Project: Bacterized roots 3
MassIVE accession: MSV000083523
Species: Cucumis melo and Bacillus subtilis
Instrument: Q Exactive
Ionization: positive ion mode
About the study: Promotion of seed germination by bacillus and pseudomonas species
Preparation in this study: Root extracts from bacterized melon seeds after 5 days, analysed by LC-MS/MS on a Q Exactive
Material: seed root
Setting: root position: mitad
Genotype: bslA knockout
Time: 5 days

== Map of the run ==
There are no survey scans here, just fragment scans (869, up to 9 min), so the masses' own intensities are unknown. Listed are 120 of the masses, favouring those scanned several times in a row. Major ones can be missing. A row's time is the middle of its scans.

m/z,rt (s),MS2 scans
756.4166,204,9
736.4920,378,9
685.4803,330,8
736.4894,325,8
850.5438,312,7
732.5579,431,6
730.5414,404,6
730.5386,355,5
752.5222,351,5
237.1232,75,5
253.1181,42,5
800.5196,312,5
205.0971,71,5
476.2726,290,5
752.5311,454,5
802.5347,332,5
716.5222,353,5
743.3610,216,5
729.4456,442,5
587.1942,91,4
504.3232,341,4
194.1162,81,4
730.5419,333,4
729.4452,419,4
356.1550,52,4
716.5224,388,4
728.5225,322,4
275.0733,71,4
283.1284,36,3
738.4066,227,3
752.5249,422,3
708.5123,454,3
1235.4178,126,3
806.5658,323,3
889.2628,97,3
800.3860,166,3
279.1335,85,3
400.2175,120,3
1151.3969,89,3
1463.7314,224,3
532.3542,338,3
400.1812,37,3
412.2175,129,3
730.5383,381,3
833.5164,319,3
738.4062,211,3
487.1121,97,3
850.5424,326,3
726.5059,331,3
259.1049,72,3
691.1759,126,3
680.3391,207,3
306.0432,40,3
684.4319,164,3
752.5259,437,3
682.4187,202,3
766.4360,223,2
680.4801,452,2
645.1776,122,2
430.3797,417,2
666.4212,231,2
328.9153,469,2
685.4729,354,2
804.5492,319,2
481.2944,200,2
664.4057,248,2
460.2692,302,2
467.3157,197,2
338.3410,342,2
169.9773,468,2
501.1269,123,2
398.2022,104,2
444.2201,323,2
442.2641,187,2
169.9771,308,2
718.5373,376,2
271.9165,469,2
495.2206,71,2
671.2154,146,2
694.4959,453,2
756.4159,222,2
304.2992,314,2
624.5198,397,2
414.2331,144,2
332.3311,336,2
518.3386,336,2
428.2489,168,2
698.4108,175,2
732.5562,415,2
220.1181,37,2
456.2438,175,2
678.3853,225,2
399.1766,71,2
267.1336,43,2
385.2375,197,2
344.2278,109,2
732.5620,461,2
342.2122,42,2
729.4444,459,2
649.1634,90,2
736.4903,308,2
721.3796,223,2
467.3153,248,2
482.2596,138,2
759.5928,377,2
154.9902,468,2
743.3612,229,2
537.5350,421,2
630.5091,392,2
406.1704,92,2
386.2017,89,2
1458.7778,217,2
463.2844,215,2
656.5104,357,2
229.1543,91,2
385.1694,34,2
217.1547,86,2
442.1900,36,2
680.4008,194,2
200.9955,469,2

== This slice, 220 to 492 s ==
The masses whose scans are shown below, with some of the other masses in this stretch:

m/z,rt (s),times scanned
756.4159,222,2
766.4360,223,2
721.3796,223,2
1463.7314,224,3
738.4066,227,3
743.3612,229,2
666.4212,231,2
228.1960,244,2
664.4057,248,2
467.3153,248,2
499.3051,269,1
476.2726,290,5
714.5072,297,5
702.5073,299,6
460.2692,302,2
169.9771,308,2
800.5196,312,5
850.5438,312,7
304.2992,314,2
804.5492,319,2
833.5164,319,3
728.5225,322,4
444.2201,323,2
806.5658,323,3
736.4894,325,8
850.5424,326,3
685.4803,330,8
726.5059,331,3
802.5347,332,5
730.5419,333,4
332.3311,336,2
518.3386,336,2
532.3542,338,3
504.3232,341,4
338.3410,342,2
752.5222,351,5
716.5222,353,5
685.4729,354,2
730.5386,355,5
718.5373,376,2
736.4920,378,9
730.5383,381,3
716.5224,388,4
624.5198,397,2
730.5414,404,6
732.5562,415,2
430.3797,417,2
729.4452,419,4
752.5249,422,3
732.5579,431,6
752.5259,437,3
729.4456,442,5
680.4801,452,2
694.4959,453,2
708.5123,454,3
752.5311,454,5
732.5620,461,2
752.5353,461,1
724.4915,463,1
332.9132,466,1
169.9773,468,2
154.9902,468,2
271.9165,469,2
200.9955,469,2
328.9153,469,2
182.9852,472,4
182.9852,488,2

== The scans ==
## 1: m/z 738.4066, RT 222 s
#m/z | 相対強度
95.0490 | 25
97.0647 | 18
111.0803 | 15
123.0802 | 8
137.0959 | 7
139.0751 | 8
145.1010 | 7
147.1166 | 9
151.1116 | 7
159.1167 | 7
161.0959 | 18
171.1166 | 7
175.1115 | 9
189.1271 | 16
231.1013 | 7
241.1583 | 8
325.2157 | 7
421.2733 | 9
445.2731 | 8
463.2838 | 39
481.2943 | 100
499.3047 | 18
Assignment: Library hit: Cucurbitacin B 2-O-beta-D-glucoside; C38H56O13; [M+NH4]+; CC(=O)OC(C)(C)C=CC(=O)C(C)(O)C1C(O)CC2(C)C3CC=C4C(CC(OC5OC(CO)C(O)C(O)C5O)C(=O)C4(C)C)C3(C)C(=O)CC12C. A positional isomer or stereoisomer could give the same spectrum. Class: Lipids and lipid-like molecules / Steroids and steroid derivatives.

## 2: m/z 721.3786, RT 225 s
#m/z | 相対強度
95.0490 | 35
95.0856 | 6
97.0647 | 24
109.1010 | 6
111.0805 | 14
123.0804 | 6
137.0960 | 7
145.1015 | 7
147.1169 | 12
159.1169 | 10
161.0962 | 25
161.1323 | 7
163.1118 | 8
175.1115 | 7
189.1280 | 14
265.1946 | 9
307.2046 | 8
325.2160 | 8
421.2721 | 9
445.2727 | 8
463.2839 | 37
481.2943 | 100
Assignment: Comes out with scan 1, and together they fit one molecule, C38H56O13, as [M+NH4]+ there and [M+H]+ here. Neutral formula C38H56O13 ([M+H]+); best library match Cucurbitacin B 2-O-beta-D-glucoside, SMILES C1(O)C(O)C(CO)OC(OC2CC3C(=CCC4C3(C)C(=O)CC3(C)C(C(C)(O)C(=O)C=CC(C)(C)OC(C)=O)C(O)CC43C)C(C)(C)C2=O)C1O. No standard was run, so an isomer is possible. Compound class: Lipids and lipid-like molecules > Steroids and steroid derivatives.

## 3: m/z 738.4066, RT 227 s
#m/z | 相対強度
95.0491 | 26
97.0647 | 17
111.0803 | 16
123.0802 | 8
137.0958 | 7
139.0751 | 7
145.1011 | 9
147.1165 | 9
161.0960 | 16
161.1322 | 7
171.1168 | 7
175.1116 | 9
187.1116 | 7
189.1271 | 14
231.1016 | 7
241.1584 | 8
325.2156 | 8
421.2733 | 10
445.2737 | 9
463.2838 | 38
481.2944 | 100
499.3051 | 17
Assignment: [M+NH4]+ of Cucurbitacin B 2-O-beta-D-glucoside (C38H56O13); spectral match. O(C1CC2C(=CCC3C2(C)C(=O)CC2(C)C(C(C)(O)C(=O)C=CC(C)(C)OC(C)=O)C(O)CC32C)C(C)(C)C1=O)C1OC(CO)C(O)C(O)C1O A positional isomer or stereoisomer could give the same spectrum. Belongs to Lipids and lipid-like molecules / Steroids and steroid derivatives.

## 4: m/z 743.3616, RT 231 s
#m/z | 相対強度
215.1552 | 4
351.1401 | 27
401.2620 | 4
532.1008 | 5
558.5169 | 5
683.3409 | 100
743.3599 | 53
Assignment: Elutes with scan 1, and together they fit one molecule, C38H56O13, as [M+NH4]+ there and [M+Na]+ here. That would make the ion C38H56NaO13+.
Candidates for C38H56O13 [M+Na]+, with the chance of each: 0.17 Cucurbitacin B 2-O-beta-D-glucoside, CC(=O)OC(C)(C)C=CC(=O)C(C)(O)C1C(O)CC2(C)C3CC=C4C(CC(OC5OC(CO)C(O)C(O)C5O)C(=O)C4(C)C)C3(C)C(=O)CC12C; 0.03 CC(=O)OC(C)(C)C=CC(=O)C(C)(O)C1C(OC2OC(CO)C(O)C(O)C2O)CC2(C)C3CC=C4C(CC(O)C(=O)C4(C)C)C3(C)C(=O)CC12C; 0.80 other

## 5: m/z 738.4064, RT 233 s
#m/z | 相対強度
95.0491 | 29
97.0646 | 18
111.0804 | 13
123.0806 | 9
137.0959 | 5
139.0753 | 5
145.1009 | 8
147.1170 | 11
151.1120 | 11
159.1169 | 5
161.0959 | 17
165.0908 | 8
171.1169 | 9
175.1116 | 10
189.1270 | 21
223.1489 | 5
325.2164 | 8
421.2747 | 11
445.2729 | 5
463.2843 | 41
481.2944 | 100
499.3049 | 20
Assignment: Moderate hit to Cucurbitacin B 2-O-beta-D-glucoside, CC(=O)OC(C)(C)C=CC(=O)C(C)(O)C1C(O)CC2(C)C3CC=C4C(CC(OC5OC(CO)C(O)C(O)C5O)C(=O)C4(C)C)C3(C)C(=O)CC12C; C38H56O13 as [M+NH4]+. The formula is firmer than the structure. (Steroids and steroid derivatives)

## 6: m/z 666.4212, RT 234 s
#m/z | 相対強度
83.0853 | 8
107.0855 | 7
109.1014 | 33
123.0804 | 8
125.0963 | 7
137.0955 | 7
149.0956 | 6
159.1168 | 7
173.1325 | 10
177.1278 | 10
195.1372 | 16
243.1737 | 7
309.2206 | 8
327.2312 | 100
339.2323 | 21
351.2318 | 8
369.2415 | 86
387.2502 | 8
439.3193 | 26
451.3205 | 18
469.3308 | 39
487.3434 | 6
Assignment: Assigned ions: 469.3308 C30H45O4+, 369.2415 C24H33O3+, 327.2312 C22H31O2+. Likely formula C36H56O10 ([M+NH4]+, ion C36H60NO10+). (p = 0.90)

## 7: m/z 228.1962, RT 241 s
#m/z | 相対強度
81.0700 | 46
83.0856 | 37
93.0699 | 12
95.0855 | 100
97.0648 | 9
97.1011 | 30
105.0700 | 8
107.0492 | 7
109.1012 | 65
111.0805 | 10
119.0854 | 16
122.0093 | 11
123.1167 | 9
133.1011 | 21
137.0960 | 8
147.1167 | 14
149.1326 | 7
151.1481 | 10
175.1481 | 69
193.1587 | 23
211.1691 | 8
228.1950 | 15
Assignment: Fragments: 175.1481 C13H19+, 109.1012 C8H13+, 95.0855 C7H11+. Ion formula C13H26NO2+; adduct and structure open. (p = 1.00) Likely class: Fatty Acyls.

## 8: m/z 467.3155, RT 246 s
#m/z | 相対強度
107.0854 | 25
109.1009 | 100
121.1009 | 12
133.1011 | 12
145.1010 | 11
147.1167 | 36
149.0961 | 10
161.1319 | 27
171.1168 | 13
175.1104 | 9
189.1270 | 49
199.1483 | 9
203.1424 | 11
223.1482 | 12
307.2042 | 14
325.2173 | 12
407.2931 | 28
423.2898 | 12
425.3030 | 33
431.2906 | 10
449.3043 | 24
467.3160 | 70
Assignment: Assigned ions: 189.1270 C13H17O+, 147.1167 C11H15+, 109.1009 C8H13+. Ion formula C30H43O4+; adduct and structure open. (p = 1.00) Likely class: Steroids and steroid derivatives. Possibly formed in the source.

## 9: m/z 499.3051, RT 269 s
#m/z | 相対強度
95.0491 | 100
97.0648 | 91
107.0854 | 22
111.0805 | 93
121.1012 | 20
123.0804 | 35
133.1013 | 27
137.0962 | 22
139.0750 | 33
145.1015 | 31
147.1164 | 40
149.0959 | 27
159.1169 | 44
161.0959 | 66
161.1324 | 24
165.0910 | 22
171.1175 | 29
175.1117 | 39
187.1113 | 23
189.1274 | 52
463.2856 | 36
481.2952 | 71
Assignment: Ion formula C30H43O6+; adduct and structure open. (p = 1.00) Likely class: Steroids and steroid derivatives.

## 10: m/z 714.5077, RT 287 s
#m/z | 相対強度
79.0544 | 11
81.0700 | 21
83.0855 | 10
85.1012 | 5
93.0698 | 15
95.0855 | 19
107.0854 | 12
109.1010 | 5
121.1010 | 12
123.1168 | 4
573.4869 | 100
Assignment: Fragments are those of a phosphatidylethanolamine. Mass fits PE 34:3, C39H72NO8P, as [M+H]+.

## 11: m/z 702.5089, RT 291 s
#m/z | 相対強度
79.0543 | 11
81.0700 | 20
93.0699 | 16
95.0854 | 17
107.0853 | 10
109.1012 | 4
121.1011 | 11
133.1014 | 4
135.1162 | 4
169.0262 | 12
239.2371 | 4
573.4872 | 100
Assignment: Ion formula C38H73NO8P+; adduct and structure open. (p = 0.99) Likely class: Glycerophospholipids.

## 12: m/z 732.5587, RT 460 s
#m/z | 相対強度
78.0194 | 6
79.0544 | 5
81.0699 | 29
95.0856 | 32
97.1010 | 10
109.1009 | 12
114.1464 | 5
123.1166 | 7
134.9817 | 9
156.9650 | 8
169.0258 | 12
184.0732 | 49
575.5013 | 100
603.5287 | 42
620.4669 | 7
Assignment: Small ions: 123.1166 C9H15+, 109.1009 C8H13+, 97.1010 C7H13+, 95.0856 C7H11+, 81.0699 C6H9+.

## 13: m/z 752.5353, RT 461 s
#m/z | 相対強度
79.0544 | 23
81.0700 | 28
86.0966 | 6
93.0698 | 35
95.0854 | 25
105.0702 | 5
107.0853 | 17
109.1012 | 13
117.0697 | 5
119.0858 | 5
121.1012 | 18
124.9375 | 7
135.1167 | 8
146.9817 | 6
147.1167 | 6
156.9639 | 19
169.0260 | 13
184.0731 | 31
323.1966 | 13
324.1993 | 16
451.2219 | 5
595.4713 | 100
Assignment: Small ions: 121.1012 C9H13+, 95.0854 C7H11+, 93.0698 C7H9+, 81.0700 C6H9+, 79.0544 C6H7+.

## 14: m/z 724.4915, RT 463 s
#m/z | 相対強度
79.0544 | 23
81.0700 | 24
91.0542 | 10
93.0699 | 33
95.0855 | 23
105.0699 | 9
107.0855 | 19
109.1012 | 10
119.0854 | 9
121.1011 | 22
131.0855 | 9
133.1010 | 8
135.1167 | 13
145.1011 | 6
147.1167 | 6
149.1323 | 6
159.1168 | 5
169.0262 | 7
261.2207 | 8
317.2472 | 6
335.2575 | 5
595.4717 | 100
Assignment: Best ion formula, uncertain: C40H71NO8P+. (p = 0.86)

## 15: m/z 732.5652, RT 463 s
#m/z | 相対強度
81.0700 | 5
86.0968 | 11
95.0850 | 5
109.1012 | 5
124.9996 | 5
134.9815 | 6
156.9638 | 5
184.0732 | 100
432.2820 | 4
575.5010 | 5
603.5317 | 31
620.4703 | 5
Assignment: Small ions: 109.1012 C8H13+, 95.0850 C7H11+, 86.0968 C5H12N+, 81.0700 C6H9+.

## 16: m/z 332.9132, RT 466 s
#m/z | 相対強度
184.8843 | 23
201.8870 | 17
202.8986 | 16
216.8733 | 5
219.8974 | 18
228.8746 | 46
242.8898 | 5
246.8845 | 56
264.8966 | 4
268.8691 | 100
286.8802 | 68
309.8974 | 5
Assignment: Likely inorganic or metal-containing ion. (p = 0.80)

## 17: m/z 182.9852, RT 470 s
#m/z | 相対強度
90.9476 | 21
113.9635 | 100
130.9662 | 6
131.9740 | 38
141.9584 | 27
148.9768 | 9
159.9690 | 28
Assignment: Likely inorganic or metal-containing ion. (p = 0.80)

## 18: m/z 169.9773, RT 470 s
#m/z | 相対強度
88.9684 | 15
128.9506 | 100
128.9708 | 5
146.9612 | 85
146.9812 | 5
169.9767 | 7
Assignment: Likely inorganic or metal-containing ion. (p = 0.80)

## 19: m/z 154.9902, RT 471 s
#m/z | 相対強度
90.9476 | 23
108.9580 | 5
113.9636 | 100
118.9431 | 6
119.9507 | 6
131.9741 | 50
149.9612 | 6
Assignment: Likely inorganic or metal-containing ion. (p = 0.80)

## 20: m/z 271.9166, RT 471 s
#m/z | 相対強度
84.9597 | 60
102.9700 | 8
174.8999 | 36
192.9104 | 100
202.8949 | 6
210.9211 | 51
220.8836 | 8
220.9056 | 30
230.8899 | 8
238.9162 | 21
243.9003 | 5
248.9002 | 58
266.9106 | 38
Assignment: Likely inorganic or metal-containing ion. (p = 0.80)

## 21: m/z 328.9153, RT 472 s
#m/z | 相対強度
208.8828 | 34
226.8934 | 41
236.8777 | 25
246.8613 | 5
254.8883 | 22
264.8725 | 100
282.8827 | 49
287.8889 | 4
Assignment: Likely inorganic or metal-containing ion. (p = 0.80)

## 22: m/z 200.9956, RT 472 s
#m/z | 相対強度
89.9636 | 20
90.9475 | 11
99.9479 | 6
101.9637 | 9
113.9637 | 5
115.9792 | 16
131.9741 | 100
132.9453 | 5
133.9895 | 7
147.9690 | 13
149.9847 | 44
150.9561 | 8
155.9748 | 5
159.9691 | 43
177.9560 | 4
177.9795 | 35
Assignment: Likely inorganic or metal-containing ion. (p = 0.80)

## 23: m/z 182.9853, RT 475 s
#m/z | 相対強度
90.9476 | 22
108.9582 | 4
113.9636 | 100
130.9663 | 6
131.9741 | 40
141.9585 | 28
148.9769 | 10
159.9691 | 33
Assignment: Likely inorganic or metal-containing ion. (p = 0.80)

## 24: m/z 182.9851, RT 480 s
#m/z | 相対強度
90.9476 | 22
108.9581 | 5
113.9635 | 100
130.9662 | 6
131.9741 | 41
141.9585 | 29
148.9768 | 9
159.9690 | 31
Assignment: Likely inorganic or metal-containing ion. (p = 0.80)

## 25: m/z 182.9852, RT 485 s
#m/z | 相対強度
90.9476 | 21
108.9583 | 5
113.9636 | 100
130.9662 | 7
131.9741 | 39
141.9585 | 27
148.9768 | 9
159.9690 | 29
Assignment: Likely inorganic or metal-containing ion. (p = 0.80)

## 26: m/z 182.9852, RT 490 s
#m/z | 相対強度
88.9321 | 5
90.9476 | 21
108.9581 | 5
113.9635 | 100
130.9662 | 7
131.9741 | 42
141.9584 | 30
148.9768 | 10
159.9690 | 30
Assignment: Likely inorganic or metal-containing ion. (p = 0.80)

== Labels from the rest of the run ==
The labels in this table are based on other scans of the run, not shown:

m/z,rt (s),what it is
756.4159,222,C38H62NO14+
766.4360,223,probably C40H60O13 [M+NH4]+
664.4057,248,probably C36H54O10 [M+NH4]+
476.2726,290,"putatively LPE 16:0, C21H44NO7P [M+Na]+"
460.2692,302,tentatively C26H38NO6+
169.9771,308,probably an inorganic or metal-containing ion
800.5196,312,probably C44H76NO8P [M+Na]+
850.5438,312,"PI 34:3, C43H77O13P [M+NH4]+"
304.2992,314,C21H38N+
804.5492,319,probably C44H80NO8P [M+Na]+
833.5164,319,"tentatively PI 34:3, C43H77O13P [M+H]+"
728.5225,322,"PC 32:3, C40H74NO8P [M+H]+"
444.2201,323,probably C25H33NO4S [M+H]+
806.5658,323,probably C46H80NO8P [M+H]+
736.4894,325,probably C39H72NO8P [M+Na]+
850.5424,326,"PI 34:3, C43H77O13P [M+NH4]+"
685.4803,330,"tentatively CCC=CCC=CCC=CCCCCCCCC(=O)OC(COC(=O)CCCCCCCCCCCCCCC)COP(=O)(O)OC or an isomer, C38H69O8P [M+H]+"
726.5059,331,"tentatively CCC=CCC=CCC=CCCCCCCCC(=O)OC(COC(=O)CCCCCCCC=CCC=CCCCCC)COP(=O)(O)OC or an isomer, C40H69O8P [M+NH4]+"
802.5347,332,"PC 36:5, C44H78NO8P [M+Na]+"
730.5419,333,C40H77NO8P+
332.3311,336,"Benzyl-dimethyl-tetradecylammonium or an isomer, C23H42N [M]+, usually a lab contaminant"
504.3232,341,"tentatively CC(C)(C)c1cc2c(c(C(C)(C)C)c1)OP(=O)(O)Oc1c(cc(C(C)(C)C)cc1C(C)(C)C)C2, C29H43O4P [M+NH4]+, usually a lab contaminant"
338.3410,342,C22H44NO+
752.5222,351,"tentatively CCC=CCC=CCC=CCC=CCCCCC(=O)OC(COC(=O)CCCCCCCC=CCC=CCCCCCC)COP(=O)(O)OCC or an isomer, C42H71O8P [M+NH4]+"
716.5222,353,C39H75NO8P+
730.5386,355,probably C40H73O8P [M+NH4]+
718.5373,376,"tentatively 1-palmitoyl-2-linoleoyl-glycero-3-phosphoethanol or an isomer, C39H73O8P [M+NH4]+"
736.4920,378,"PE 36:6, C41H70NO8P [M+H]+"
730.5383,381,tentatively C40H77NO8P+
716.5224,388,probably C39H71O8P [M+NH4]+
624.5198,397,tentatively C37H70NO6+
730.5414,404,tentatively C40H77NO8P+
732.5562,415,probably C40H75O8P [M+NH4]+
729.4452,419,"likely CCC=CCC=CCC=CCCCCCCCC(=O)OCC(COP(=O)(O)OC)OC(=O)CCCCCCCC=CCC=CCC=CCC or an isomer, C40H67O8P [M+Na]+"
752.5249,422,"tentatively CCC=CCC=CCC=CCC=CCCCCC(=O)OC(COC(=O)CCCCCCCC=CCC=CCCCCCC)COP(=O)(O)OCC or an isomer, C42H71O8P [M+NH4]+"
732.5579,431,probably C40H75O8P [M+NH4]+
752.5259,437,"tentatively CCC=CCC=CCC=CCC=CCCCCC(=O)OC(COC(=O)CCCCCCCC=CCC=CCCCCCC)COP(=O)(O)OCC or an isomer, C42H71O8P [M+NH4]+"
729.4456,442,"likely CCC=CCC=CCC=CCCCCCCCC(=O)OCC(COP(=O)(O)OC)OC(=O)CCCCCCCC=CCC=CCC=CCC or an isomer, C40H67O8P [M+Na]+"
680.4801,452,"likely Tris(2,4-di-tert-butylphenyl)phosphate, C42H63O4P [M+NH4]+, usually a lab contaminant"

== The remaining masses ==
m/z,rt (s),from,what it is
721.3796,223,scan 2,"putatively Cucurbitacin B 2-O-beta-D-glucoside or an isomer, C38H56O13 [M+H]+"
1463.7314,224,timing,probably [2M+Na]+ of the molecule that gives 721.3796 (putatively Cucurbitacin B 2-O-beta-D-glucoside or an isomer)
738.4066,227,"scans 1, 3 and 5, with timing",probably [M+NH4]+ of the molecule that gives 721.3796 (putatively Cucurbitacin B 2-O-beta-D-glucoside or an isomer)
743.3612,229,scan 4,probably C38H56O13 [M+Na]+
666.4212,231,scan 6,probably C36H56O10 [M+NH4]+
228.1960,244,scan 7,C13H26NO2+
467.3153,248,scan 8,C30H43O4+
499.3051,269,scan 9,C30H43O6+
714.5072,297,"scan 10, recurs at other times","PE 34:3, C39H72NO8P [M+H]+ (perhaps background, or a peak's tail)"
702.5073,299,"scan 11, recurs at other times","C38H73NO8P+ (perhaps background, or a peak's tail)"
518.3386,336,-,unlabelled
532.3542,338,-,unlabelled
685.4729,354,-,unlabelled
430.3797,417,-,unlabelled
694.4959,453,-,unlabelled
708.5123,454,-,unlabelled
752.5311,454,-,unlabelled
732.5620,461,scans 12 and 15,unlabelled
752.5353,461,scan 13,unlabelled
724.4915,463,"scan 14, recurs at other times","tentatively C40H71NO8P+ (perhaps background, or a peak's tail)"
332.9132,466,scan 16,probably an inorganic or metal-containing ion
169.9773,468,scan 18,probably an inorganic or metal-containing ion
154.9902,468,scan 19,probably an inorganic or metal-containing ion
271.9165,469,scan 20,probably an inorganic or metal-containing ion
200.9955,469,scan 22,probably an inorganic or metal-containing ion
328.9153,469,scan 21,probably an inorganic or metal-containing ion
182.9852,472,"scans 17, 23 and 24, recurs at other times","probably an inorganic or metal-containing ion (perhaps background, or a peak's tail)"
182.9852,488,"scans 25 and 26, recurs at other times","probably an inorganic or metal-containing ion (perhaps background, or a peak's tail)"

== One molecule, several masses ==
- At 223 s, 3 masses probably come from one molecule, putatively Cucurbitacin B 2-O-beta-D-glucoside or an isomer (C38H56O13): 721.3796 [M+H]+, 738.4066 [M+NH4]+ and 1463.7314 [2M+Na]+.